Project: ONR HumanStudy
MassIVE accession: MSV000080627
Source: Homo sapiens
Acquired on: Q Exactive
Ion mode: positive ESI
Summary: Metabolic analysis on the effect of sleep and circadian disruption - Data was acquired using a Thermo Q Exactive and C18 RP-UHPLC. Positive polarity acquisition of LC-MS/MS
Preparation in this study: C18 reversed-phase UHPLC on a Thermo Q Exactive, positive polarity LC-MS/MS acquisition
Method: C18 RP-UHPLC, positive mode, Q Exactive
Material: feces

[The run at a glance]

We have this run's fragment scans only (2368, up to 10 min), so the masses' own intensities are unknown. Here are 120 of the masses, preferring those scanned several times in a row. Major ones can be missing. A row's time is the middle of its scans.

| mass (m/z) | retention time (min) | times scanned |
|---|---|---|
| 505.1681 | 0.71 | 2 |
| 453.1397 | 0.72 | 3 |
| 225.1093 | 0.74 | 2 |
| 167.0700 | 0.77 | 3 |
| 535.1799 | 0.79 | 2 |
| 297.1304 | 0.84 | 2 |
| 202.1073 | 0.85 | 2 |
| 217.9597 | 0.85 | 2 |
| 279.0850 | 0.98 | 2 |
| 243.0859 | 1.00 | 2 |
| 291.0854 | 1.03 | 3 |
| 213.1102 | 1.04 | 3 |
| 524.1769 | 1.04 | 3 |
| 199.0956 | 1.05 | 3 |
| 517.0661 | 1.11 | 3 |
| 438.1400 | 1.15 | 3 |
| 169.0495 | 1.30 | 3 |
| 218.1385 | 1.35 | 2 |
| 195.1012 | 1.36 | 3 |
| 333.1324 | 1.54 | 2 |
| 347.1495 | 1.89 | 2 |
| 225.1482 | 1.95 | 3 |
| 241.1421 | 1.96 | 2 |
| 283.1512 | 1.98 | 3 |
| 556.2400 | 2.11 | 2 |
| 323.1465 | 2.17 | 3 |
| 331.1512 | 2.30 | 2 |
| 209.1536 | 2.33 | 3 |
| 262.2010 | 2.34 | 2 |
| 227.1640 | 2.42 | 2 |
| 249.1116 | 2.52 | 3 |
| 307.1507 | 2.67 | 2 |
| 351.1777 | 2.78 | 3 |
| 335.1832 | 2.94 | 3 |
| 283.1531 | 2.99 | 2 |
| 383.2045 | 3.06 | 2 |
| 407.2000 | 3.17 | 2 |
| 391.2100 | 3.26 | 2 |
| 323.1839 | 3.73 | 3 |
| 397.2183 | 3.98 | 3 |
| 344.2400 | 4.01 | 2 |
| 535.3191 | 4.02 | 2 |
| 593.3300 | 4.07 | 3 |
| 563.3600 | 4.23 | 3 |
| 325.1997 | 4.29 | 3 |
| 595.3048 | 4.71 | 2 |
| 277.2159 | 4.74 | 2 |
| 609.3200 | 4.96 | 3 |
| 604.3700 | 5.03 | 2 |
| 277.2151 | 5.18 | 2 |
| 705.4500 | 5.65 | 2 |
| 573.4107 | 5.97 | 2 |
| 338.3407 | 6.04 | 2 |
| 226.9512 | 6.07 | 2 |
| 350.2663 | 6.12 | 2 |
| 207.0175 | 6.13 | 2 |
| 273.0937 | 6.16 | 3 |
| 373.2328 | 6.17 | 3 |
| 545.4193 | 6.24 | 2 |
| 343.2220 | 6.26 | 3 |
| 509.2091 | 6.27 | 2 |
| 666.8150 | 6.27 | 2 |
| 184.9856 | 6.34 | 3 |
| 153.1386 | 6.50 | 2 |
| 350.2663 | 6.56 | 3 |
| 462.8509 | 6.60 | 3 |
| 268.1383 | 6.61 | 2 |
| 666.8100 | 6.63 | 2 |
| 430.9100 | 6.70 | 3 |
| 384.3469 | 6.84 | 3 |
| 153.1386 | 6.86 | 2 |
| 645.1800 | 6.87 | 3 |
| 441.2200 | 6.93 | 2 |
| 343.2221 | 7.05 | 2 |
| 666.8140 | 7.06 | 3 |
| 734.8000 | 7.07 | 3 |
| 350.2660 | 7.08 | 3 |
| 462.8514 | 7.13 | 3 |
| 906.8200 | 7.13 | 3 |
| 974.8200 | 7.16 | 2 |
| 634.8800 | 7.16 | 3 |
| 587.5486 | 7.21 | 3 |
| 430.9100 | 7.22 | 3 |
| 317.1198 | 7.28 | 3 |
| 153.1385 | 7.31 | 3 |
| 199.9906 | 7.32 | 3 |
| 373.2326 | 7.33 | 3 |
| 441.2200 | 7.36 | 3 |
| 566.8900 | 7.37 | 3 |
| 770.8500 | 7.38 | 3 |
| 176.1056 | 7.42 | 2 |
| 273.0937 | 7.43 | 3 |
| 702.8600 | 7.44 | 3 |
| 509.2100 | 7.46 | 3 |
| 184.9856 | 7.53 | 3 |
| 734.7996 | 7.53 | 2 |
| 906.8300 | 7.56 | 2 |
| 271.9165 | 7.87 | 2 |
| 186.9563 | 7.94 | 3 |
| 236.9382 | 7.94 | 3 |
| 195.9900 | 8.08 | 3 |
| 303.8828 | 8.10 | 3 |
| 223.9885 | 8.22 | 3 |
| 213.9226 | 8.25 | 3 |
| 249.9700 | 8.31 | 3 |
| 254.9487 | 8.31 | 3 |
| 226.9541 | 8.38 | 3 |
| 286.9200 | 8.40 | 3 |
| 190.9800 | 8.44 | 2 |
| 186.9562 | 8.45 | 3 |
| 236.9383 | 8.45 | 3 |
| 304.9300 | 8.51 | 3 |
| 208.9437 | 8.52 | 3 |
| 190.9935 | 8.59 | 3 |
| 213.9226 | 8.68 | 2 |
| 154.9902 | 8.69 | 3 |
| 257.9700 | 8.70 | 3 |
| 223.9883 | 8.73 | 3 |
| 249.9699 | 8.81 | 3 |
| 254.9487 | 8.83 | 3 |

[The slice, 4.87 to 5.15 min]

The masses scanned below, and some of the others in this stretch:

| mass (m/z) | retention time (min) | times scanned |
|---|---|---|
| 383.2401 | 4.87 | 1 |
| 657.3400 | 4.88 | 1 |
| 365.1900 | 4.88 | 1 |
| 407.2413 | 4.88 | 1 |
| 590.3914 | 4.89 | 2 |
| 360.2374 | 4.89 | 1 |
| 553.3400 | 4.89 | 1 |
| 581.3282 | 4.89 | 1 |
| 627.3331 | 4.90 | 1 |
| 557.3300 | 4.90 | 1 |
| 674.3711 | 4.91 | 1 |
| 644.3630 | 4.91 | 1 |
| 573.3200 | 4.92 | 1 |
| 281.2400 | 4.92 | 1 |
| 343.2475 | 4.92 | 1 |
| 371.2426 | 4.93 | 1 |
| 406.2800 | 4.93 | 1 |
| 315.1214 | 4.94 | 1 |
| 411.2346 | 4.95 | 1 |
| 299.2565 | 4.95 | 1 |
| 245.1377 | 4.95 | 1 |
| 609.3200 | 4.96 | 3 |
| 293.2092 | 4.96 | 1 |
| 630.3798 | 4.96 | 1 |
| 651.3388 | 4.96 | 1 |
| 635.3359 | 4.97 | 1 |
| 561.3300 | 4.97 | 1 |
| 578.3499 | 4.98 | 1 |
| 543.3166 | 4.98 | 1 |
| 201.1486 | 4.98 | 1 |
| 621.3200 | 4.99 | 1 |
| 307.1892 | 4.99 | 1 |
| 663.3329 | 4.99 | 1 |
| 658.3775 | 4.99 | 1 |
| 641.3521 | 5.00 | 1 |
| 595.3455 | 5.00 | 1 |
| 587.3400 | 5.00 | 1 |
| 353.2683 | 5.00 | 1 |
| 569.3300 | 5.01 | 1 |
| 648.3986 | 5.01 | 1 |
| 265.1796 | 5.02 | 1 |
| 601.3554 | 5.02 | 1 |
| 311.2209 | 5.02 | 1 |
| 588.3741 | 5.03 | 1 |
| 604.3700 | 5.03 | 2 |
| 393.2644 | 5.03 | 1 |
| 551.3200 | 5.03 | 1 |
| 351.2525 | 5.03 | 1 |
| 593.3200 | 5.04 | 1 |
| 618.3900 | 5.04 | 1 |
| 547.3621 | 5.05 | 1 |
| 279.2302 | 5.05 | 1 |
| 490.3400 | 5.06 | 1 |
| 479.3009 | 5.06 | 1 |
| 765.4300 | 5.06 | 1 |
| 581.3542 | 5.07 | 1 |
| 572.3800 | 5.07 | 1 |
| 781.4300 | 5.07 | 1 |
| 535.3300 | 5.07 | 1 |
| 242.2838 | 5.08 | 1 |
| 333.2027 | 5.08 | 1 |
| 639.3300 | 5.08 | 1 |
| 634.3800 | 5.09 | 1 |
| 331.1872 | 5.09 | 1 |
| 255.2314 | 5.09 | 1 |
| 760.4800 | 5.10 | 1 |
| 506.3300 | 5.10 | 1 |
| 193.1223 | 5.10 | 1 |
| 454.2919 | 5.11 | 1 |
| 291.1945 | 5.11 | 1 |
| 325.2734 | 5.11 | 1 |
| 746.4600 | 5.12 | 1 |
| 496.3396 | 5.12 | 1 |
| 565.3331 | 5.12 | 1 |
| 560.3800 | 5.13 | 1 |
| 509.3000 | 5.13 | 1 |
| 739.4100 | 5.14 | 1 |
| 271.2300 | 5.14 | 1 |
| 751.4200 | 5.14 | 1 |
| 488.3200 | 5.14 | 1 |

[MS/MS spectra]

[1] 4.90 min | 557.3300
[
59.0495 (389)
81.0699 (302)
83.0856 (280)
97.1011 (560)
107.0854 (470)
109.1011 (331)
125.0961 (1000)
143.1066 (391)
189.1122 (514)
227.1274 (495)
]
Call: Fragments with one fitting formula: 109.1011 C8H13+, 107.0854 C8H11+, 97.1011 C7H13+, 83.0856 C6H11+, 81.0699 C6H9+, 59.0495 C3H7O+. Candidate ion formulas, none certain: C29H49O10+ 0.32.

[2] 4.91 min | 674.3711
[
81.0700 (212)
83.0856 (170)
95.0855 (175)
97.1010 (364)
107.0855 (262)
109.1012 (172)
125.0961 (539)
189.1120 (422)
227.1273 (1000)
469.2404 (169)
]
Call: Fragments with one fitting formula: 109.1012 C8H13+, 107.0855 C8H11+, 97.1010 C7H13+, 95.0855 C7H11+, 83.0856 C6H11+, 81.0700 C6H9+.

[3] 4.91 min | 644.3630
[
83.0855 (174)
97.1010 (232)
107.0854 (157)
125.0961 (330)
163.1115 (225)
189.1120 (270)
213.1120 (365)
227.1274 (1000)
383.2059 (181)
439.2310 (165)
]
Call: Fragments with one fitting formula: 107.0854 C8H11+, 97.1010 C7H13+, 83.0855 C6H11+. Candidate ion formulas, none certain: C32H54NO12+ 0.17.

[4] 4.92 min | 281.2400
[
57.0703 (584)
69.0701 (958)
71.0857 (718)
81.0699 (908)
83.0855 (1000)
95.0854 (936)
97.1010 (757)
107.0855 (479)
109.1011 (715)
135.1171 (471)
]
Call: Fragments with one fitting formula: 81.0699 C6H9+, 71.0857 C5H11+, 69.0701 C5H9+, 57.0703 C4H9+.

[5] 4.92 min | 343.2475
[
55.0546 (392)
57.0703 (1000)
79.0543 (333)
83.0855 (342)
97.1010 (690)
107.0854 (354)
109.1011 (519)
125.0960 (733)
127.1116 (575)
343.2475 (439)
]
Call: Composition C19H35O5+; not identified further. Estimated probability 1.00.
Assigned peaks: 343.2475 precursor; 127.1116 C8H15O+; 109.1011 C8H13+; 107.0854 C8H11+; 97.1010 C7H13+; 83.0855 C6H11+; 79.0543 C6H7+; 57.0703 C4H9+; 55.0546 C4H7+

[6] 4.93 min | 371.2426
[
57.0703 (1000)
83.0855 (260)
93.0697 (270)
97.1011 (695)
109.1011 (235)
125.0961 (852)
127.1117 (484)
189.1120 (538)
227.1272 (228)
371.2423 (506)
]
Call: Best ion formula, uncertain: C20H35O6+. Estimated probability 0.88.
Assigned peaks: 371.2423 precursor; 227.1272 C12H19O4+; 189.1120 C9H17O4+; 127.1117 C8H15O+; 109.1011 C8H13+; 97.1011 C7H13+; 93.0697 C7H9+; 83.0855 C6H11+; 57.0703 C4H9+

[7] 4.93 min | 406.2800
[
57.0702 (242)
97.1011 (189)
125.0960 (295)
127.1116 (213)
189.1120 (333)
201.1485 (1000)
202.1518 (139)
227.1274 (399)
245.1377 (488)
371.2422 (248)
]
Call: Best ion formula, uncertain: C20H40NO7+.
Assigned peaks: 371.2422 C20H35O6+ (loss of H2O + NH3); 245.1377 C12H21O5+; 201.1485 C11H21O3+; 189.1120 C9H17O4+; 127.1116 C8H15O+; 97.1011 C7H13+; 57.0702 C4H9+

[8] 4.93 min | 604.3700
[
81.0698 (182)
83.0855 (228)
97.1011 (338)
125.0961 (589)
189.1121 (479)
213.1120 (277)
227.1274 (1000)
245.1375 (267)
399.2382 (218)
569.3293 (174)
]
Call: C30H54NO11+; most likely C30H50O11 as [M+NH4]+. No structure assigned. Estimated probability 0.98. Likely class: Glycerolipids.
Assigned peaks: 569.3293 C30H49O10+ (loss of H2O + NH3); 399.2382 C21H35O7+; 245.1375 C12H21O5+; 227.1274 C12H19O4+; 213.1120 C11H17O4+; 189.1121 C9H17O4+; 97.1011 C7H13+; 83.0855 C6H11+; 81.0698 C6H9+

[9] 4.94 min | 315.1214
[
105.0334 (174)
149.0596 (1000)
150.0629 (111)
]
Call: Likely Diethylene glycol dibenzoate, O=C(OCCOCCOC(=O)c1ccccc1)c1ccccc1 (C18H18O5, [M+H]+). Estimated probability 0.84.
Ranked candidates for C18H18O5 [M+H]+: Diethylene glycol dibenzoate, O=C(OCCOCCOC(=O)c1ccccc1)c1ccccc1 (0.84); something else (0.16)
Assigned peaks: 149.0596 C9H9O2+ (piece *CCOC(=O)c1ccccc1); 105.0334 C7H5O+ benzoyl

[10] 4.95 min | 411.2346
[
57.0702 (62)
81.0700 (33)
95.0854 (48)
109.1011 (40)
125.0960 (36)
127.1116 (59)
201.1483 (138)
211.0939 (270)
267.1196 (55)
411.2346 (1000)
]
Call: Best ion formula, uncertain: C20H36NaO7+.
Assigned peaks: 411.2346 precursor; 267.1196 C12H20NaO5+; 211.0939 C9H16NaO4+; 201.1483 C11H21O3+; 127.1116 C8H15O+; 109.1011 C8H13+; 95.0854 C7H11+; 81.0700 C6H9+; 57.0702 C4H9+

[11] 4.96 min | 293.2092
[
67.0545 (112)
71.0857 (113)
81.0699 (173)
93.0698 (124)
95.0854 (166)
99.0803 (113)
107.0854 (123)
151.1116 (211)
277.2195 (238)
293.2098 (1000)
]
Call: Composition C18H29O3+; not identified further. Estimated probability 1.00. Likely class: Fatty Acyls.
Assigned peaks: 293.2098 precursor; 151.1116 C10H15O+; 107.0854 C8H11+; 99.0803 C6H11O+; 95.0854 C7H11+; 93.0698 C7H9+; 81.0699 C6H9+; 71.0857 C5H11+; 67.0545 C5H7+

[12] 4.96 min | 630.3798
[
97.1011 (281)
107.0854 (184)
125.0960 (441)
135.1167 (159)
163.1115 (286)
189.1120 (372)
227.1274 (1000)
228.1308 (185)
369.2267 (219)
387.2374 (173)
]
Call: C32H56NO11+; most likely C32H52O11 as [M+NH4]+. No structure assigned. Estimated probability 0.74.
Assigned peaks: 387.2374 C20H35O7+; 369.2267 C20H33O6+; 227.1274 C12H19O4+; 189.1120 C9H17O4+; 163.1115 C11H15O+; 135.1167 C10H15+; 107.0854 C8H11+; 97.1011 C7H13+

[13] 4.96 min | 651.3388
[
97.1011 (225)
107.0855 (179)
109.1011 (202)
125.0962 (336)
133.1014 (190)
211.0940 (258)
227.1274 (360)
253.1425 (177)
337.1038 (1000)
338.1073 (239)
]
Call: Fragments with one fitting formula: 133.1014 C10H13+, 109.1011 C8H13+, 107.0855 C8H11+, 97.1011 C7H13+.

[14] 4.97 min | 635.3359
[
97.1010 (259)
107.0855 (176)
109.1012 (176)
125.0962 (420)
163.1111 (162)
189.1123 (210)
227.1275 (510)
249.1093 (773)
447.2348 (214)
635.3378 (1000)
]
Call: Elutes with scan 12, and together they fit one molecule, C32H52O11, as [M+NH4]+ there and [M+Na]+ here. The ion is then C32H52NaO11+.
Assigned peaks: 635.3378 precursor; 249.1093 C12H18NaO4+; 227.1275 C12H19O4+; 189.1123 C9H17O4+; 163.1111 C11H15O+; 109.1012 C8H13+; 107.0855 C8H11+; 97.1010 C7H13+

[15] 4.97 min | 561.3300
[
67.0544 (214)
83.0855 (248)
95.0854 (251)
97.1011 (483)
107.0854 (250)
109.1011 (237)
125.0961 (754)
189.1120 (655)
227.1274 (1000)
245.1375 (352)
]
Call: Fragments with one fitting formula: 109.1011 C8H13+, 107.0854 C8H11+, 97.1011 C7H13+, 95.0854 C7H11+, 83.0855 C6H11+, 67.0544 C5H7+. Candidate ion formulas, none certain: C34H45N2O5+ 0.17.

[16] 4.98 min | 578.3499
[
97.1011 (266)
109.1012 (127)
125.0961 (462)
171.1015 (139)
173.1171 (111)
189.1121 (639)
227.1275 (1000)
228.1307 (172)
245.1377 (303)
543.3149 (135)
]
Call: Best ion formula, uncertain: C28H52NO11+. Estimated probability 0.57.
Assigned peaks: 543.3149 C28H47O10+ (loss of H2O + NH3); 245.1377 C12H21O5+; 227.1275 C12H19O4+; 189.1121 C9H17O4+; 173.1171 C9H17O3+; 171.1015 C9H15O3+; 109.1012 C8H13+; 97.1011 C7H13+

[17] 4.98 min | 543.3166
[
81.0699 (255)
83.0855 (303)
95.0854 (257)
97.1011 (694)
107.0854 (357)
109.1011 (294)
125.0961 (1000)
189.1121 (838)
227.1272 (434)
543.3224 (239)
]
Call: Fragments with one fitting formula: 109.1011 C8H13+, 107.0854 C8H11+, 97.1011 C7H13+, 95.0854 C7H11+, 83.0855 C6H11+, 81.0699 C6H9+. Candidate ion formulas, none certain: C28H47O10+ 0.28.

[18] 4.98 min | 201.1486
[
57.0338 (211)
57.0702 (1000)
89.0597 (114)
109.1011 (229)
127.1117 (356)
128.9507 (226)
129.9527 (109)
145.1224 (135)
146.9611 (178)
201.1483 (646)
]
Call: Composition C11H21O3+; not identified further. Estimated probability 1.00.
Assigned peaks: 201.1483 precursor; 145.1224 C8H17O2+ (loss of C3H4O); 127.1117 C8H15O+ (loss of C3H6O2); 109.1011 C8H13+ (loss of C3H8O3); 57.0702 C4H9+; 57.0338 C3H5O+

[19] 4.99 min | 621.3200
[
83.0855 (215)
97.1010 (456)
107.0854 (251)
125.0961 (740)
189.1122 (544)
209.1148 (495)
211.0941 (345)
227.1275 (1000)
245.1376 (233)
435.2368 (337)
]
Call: Fragments with one fitting formula: 107.0854 C8H11+, 97.1010 C7H13+, 83.0855 C6H11+.

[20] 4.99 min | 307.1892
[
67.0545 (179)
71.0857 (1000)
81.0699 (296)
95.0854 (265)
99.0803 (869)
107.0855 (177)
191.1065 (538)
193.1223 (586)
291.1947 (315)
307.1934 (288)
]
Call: Composition C18H27O4+; not identified further. Estimated probability 1.00.
Assigned peaks: 307.1934 precursor; 193.1223 C12H17O2+; 191.1065 C12H15O2+; 107.0855 C8H11+; 99.0803 C6H11O+; 95.0854 C7H11+; 81.0699 C6H9+; 71.0857 C5H11+; 67.0545 C5H7+

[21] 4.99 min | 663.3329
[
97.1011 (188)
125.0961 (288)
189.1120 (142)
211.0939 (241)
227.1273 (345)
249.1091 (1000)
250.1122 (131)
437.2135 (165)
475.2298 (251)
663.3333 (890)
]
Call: Fragments with one fitting formula: 97.1011 C7H13+.

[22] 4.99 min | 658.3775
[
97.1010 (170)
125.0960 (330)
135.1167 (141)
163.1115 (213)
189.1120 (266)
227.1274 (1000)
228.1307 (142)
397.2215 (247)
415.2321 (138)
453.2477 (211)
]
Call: Fragments with one fitting formula: 135.1167 C10H15+, 97.1010 C7H13+. Candidate ion formulas, none certain: C33H56NO12+ 0.21.

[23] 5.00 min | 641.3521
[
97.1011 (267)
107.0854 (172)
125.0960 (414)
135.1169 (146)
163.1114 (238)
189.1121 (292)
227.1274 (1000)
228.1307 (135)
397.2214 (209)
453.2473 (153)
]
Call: Best ion formula, uncertain: C31H54NaO12+. This ion alone may not settle the call. Estimated probability 0.79.
Assigned peaks: 227.1274 C12H19O4+; 189.1121 C9H17O4+; 163.1114 C11H15O+; 135.1169 C10H15+; 107.0854 C8H11+; 97.1011 C7H13+

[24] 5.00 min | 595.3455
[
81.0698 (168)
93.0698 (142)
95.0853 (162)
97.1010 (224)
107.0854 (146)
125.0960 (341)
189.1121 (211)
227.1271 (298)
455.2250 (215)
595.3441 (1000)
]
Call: Best ion formula, uncertain: C32H51O10+. This ion alone may not settle the call. Estimated probability 0.52.
Assigned peaks: 595.3441 precursor; 455.2250 C23H35O9+; 227.1271 C12H19O4+; 189.1121 C9H17O4+; 107.0854 C8H11+; 97.1010 C7H13+; 95.0853 C7H11+; 93.0698 C7H9+; 81.0698 C6H9+

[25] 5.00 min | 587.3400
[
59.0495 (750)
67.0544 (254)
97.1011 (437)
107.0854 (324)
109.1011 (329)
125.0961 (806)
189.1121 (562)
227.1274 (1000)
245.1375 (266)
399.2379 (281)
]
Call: Appears at about the same time as scan 8, and together they fit one molecule, C30H50O11, as [M+NH4]+ there and [M+H]+ here. So this ion is probably C30H51O11+.
Assigned peaks: 399.2379 C21H35O7+; 245.1375 C12H21O5+; 227.1274 C12H19O4+; 189.1121 C9H17O4+; 109.1011 C8H13+; 107.0854 C8H11+; 97.1011 C7H13+; 67.0544 C5H7+; 59.0495 C3H7O+

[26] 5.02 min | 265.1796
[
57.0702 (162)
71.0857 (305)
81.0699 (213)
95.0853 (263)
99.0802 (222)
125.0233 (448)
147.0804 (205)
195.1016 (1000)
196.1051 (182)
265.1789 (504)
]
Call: Composition C16H25O3+; not identified further. Estimated probability 0.98.
Assigned peaks: 265.1789 precursor; 195.1016 C11H15O3+ (loss of C5H10); 147.0804 C10H11O+; 125.0233 C6H5O3+; 99.0802 C6H11O+; 95.0853 C7H11+; 81.0699 C6H9+; 71.0857 C5H11+; 57.0702 C4H9+

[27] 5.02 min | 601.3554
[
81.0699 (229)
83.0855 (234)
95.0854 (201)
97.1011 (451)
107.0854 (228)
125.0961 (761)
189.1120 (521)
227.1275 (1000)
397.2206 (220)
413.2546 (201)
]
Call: Best ion formula, uncertain: C31H53O11+. This ion alone may not settle the call. Estimated probability 0.86.
Assigned peaks: 413.2546 C22H37O7+; 397.2206 C21H33O7+; 227.1275 C12H19O4+; 189.1120 C9H17O4+; 107.0854 C8H11+; 97.1011 C7H13+; 95.0854 C7H11+; 83.0855 C6H11+; 81.0699 C6H9+

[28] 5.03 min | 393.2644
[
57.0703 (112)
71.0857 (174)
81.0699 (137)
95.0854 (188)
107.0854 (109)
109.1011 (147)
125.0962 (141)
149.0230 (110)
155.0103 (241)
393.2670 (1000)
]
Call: Fragments with one fitting formula: 109.1011 C8H13+, 107.0854 C8H11+, 95.0854 C7H11+, 81.0699 C6H9+, 71.0857 C5H11+, 57.0703 C4H9+.

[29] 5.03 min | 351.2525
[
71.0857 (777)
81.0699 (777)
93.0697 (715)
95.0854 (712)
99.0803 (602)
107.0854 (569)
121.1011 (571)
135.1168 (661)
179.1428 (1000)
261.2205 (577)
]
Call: Composition C21H35O4+; not identified further. Estimated probability 1.00.
Assigned peaks: 261.2205 C18H29O+ (loss of C3H6O3); 179.1428 C12H19O+; 135.1168 C10H15+; 107.0854 C8H11+; 99.0803 C6H11O+; 95.0854 C7H11+; 93.0697 C7H9+; 81.0699 C6H9+; 71.0857 C5H11+

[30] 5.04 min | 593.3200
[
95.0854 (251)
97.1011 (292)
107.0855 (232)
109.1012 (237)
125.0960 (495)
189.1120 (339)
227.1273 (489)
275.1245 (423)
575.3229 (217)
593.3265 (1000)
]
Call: Fragments with one fitting formula: 109.1012 C8H13+, 107.0855 C8H11+, 97.1011 C7H13+, 95.0854 C7H11+.

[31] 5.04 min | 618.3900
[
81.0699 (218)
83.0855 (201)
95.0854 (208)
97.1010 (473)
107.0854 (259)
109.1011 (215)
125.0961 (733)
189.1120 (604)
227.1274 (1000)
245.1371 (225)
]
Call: Best ion formula, uncertain: C31H56NO11+.
Assigned peaks: 245.1371 C12H21O5+; 227.1274 C12H19O4+; 189.1120 C9H17O4+; 109.1011 C8H13+; 107.0854 C8H11+; 97.1010 C7H13+; 95.0854 C7H11+; 83.0855 C6H11+; 81.0699 C6H9+

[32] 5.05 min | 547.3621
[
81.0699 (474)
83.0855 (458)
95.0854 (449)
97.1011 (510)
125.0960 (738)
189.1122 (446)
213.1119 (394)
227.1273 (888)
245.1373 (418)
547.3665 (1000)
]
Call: Fragments with one fitting formula: 97.1011 C7H13+, 95.0854 C7H11+, 83.0855 C6H11+, 81.0699 C6H9+. Candidate ion formulas, none certain: C32H51O7+ 0.45.

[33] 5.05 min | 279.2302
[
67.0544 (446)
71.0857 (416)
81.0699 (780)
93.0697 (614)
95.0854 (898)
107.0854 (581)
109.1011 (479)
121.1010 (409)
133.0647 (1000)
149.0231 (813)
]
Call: A weak lead: FA 18:2;O, C18H32O3, [M+H-H2O]+. Estimated probability 0.53.
Assigned peaks: 133.0647 C9H9O+; 109.1011 C8H13+; 107.0854 C8H11+; 95.0854 C7H11+; 93.0697 C7H9+; 81.0699 C6H9+; 71.0857 C5H11+; 67.0544 C5H7+

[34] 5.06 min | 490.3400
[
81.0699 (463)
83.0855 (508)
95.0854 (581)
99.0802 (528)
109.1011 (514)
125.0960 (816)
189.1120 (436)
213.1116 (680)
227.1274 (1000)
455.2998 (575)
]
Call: Fragments with one fitting formula: 109.1011 C8H13+, 95.0854 C7H11+, 83.0855 C6H11+, 81.0699 C6H9+. Candidate ion formulas, none certain: C25H48NO8+ 0.10.

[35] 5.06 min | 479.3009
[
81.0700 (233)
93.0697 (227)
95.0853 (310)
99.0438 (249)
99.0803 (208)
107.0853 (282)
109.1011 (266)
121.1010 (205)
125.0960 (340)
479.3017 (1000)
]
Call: Fragments with one fitting formula: 109.1011 C8H13+, 107.0853 C8H11+, 95.0853 C7H11+, 93.0697 C7H9+, 81.0700 C6H9+. Candidate ion formulas, none certain: C27H43O7+ 0.46.

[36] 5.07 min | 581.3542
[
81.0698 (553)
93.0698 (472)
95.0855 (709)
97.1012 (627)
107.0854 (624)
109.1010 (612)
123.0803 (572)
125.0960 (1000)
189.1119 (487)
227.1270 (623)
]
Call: Fragments with one fitting formula: 109.1010 C8H13+, 107.0854 C8H11+, 97.1012 C7H13+, 95.0855 C7H11+, 93.0698 C7H9+, 81.0698 C6H9+.

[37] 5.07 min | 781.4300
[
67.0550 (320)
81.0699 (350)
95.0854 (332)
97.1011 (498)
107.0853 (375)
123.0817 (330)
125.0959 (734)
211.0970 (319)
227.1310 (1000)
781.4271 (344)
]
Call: Best ion formula, uncertain: C39H66NaO14+. This ion alone may not settle the call. Estimated probability 0.66.
Assigned peaks: 781.4271 precursor; 211.0970 C11H15O4+; 107.0853 C8H11+; 97.1011 C7H13+; 95.0854 C7H11+; 81.0699 C6H9+; 67.0550 C5H7+

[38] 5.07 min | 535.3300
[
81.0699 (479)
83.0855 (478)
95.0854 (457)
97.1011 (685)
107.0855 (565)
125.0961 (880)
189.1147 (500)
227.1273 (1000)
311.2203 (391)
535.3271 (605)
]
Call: Fragments with one fitting formula: 107.0855 C8H11+, 97.1011 C7H13+, 95.0854 C7H11+, 83.0855 C6H11+, 81.0699 C6H9+. Candidate ion formulas, none certain: C30H47O8+ 0.09.

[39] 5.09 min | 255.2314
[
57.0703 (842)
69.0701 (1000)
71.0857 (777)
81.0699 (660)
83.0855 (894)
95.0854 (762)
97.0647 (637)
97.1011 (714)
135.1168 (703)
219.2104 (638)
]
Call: Composition C16H31O2+; not identified further. Estimated probability 1.00. Likely class: Fatty Acyls.
Assigned peaks: 219.2104 C16H27+ (loss of 2 H2O); 135.1168 C10H15+; 97.1011 C7H13+; 97.0647 C6H9O+; 95.0854 C7H11+; 83.0855 C6H11+; 81.0699 C6H9+; 71.0857 C5H11+; 69.0701 C5H9+; 57.0703 C4H9+

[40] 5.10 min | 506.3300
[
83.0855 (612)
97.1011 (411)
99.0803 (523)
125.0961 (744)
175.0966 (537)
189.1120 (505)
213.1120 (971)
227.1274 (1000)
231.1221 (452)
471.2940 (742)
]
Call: Best ion formula, uncertain: C25H48NO9+. Estimated probability 0.73.
Assigned peaks: 471.2940 C25H43O8+ (loss of H2O + NH3); 231.1221 C11H19O5+; 227.1274 C12H19O4+; 213.1120 C11H17O4+; 189.1120 C9H17O4+; 175.0966 C8H15O4+; 99.0803 C6H11O+; 97.1011 C7H13+; 83.0855 C6H11+

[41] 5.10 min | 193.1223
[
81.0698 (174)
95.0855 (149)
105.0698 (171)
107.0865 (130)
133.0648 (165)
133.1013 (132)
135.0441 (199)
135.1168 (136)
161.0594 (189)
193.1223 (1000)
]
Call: Composition C12H17O2+; not identified further. Estimated probability 1.00.
Assigned peaks: 193.1223 precursor; 135.1168 C10H15+ (loss of C2H2O2); 135.0441 C8H7O2+ (loss of C4H10); 133.1013 C10H13+ (loss of C2H4O2); 133.0648 C9H9O+ (loss of C3H8O); 107.0865 C8H11+ (loss of C4H6O2); 105.0698 C8H9+ (loss of C4H8O2); 95.0855 C7H11+ (loss of C5H6O2); 81.0698 C6H9+

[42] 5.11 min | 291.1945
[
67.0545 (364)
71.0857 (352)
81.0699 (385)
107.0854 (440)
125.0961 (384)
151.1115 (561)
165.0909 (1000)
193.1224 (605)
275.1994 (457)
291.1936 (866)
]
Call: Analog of FA 18:4; mass difference +13.9793, +O -H2. So [M+H]+ of C18H26O3. Treat the relationship as a lead only.
Assigned peaks: 291.1936 precursor; 193.1224 C12H17O2+ (loss of C6H10O); 165.0909 C10H13O2+; 151.1115 C10H15O+; 107.0854 C8H11+; 81.0699 C6H9+; 71.0857 C5H11+; 67.0545 C5H7+

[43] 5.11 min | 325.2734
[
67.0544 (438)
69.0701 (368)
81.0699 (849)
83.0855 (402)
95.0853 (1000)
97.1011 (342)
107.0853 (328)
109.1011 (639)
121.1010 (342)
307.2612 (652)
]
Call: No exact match. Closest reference: FA 16:1 ([M+H-H2O]+ 237.2213), shifted by +88.0524 (+C4H8O2). Ion formula C20H37O3+. The formula is firmer than the structure.
Assigned peaks: 307.2612 C20H35O2+ (loss of H2O); 109.1011 C8H13+; 107.0853 C8H11+; 97.1011 C7H13+; 95.0853 C7H11+; 83.0855 C6H11+; 81.0699 C6H9+; 69.0701 C5H9+; 67.0544 C5H7+

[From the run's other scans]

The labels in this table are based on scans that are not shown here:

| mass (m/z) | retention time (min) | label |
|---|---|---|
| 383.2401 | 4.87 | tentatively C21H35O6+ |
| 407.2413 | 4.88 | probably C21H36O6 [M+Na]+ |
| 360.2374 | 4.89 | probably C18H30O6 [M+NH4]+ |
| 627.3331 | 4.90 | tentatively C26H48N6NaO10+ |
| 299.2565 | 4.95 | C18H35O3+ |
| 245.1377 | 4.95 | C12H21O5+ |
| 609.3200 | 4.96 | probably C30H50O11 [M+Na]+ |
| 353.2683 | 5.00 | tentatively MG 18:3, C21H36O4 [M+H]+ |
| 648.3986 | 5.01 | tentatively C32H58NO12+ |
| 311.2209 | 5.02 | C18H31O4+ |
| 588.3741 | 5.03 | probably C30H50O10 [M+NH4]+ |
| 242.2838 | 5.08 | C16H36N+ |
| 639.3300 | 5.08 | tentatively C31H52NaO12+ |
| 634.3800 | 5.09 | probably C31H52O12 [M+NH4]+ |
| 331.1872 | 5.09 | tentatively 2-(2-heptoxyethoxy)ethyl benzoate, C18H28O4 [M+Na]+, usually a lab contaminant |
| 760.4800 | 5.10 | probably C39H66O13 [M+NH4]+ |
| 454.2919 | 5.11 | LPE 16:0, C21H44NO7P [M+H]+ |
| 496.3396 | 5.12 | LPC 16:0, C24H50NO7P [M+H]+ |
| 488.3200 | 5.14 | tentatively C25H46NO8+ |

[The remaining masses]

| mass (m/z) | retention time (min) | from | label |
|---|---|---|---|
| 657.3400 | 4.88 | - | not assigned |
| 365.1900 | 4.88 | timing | probably [M+Na]+ of the molecule that gives 360.2374 (C18H30O6) |
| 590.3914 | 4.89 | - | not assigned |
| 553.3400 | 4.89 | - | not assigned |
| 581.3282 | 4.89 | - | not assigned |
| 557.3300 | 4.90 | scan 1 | not assigned |
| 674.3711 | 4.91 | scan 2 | not assigned |
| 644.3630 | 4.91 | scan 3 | not assigned |
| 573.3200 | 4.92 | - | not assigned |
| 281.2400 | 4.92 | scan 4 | not assigned |
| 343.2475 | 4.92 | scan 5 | C19H35O5+ |
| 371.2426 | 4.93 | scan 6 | tentatively C20H35O6+ |
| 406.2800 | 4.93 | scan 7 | tentatively C20H40NO7+ |
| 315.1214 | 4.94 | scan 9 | likely Diethylene glycol dibenzoate, C18H18O5 [M+H]+, usually a lab contaminant |
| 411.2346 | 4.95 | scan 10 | tentatively C20H36NaO7+ |
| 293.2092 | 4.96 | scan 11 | C18H29O3+ |
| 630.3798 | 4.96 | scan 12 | probably C32H52O11 [M+NH4]+ |
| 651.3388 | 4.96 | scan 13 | not assigned |
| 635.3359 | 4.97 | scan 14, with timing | probably [M+Na]+ of the molecule that gives 630.3798 (C32H52O11) |
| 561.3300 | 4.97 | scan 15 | not assigned |
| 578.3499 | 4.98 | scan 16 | tentatively C28H52NO11+ |
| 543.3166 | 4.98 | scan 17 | not assigned |
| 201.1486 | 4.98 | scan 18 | C11H21O3+ |
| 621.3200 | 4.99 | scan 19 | not assigned |
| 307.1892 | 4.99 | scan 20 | C18H27O4+ |
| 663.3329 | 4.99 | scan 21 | not assigned |
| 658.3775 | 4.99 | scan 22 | not assigned |
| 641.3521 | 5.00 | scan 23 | tentatively C31H54NaO12+ |
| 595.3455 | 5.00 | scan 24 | tentatively C32H51O10+ |
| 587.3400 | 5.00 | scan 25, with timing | probably [M+H]+ of the molecule that gives 604.3700 (C30H50O11) |
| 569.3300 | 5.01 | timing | probably [M+H-H2O]+ of the molecule that gives 604.3700 (C30H50O11) |
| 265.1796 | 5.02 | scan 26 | C16H25O3+ |
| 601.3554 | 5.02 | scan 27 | tentatively C31H53O11+ |
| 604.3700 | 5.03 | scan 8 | probably C30H50O11 [M+NH4]+ |
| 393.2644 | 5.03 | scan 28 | not assigned |
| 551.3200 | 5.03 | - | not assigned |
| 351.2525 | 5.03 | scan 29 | C21H35O4+ |
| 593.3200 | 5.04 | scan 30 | not assigned |
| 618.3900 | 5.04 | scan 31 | tentatively C31H56NO11+ |
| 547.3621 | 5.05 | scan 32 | not assigned |
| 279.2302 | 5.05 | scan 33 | tentatively FA 18:2;O, C18H32O3 [M+H-H2O]+ |
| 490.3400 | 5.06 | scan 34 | not assigned |
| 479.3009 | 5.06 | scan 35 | not assigned |
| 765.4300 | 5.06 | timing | probably [M+Na]+ of the molecule that gives 760.4800 (C39H66O13) |
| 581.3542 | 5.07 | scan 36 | not assigned |
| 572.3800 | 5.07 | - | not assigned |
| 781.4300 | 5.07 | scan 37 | tentatively C39H66NaO14+ |
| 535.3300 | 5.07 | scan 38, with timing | probably [M+H-2H2O]+ of the molecule that gives 588.3741 (C30H50O10) |
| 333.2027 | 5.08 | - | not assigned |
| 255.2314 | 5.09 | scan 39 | C16H31O2+ |
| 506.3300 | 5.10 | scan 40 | tentatively C25H48NO9+ |
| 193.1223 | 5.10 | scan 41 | C12H17O2+ |
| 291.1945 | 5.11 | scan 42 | probably C18H26O3 [M+H]+ |
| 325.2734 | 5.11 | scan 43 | C20H37O3+ |
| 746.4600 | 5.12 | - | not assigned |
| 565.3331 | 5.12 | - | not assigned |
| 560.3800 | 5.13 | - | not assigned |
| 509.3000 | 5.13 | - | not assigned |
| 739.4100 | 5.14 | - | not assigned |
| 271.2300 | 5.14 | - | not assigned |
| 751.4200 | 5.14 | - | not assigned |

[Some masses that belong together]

- At 4.89 min, 2 masses probably come from one molecule, C18H30O6: 360.2374 [M+NH4]+ and 365.1900 [M+Na]+.
- At 4.96 min, 2 masses probably come from one molecule, C32H52O11: 630.3798 [M+NH4]+ and 635.3359 [M+Na]+.
- At 5.03 min, 2 masses probably come from one molecule, C30H50O10: 588.3741 [M+NH4]+ and 535.3300 [M+H-2H2O]+.
- At 5.03 min, 3 masses probably come from one molecule, C30H50O11: 604.3700 [M+NH4]+, 587.3400 [M+H]+ and 569.3300 [M+H-H2O]+.
- At 5.10 min, 2 masses probably come from one molecule, C39H66O13: 760.4800 [M+NH4]+ and 765.4300 [M+Na]+.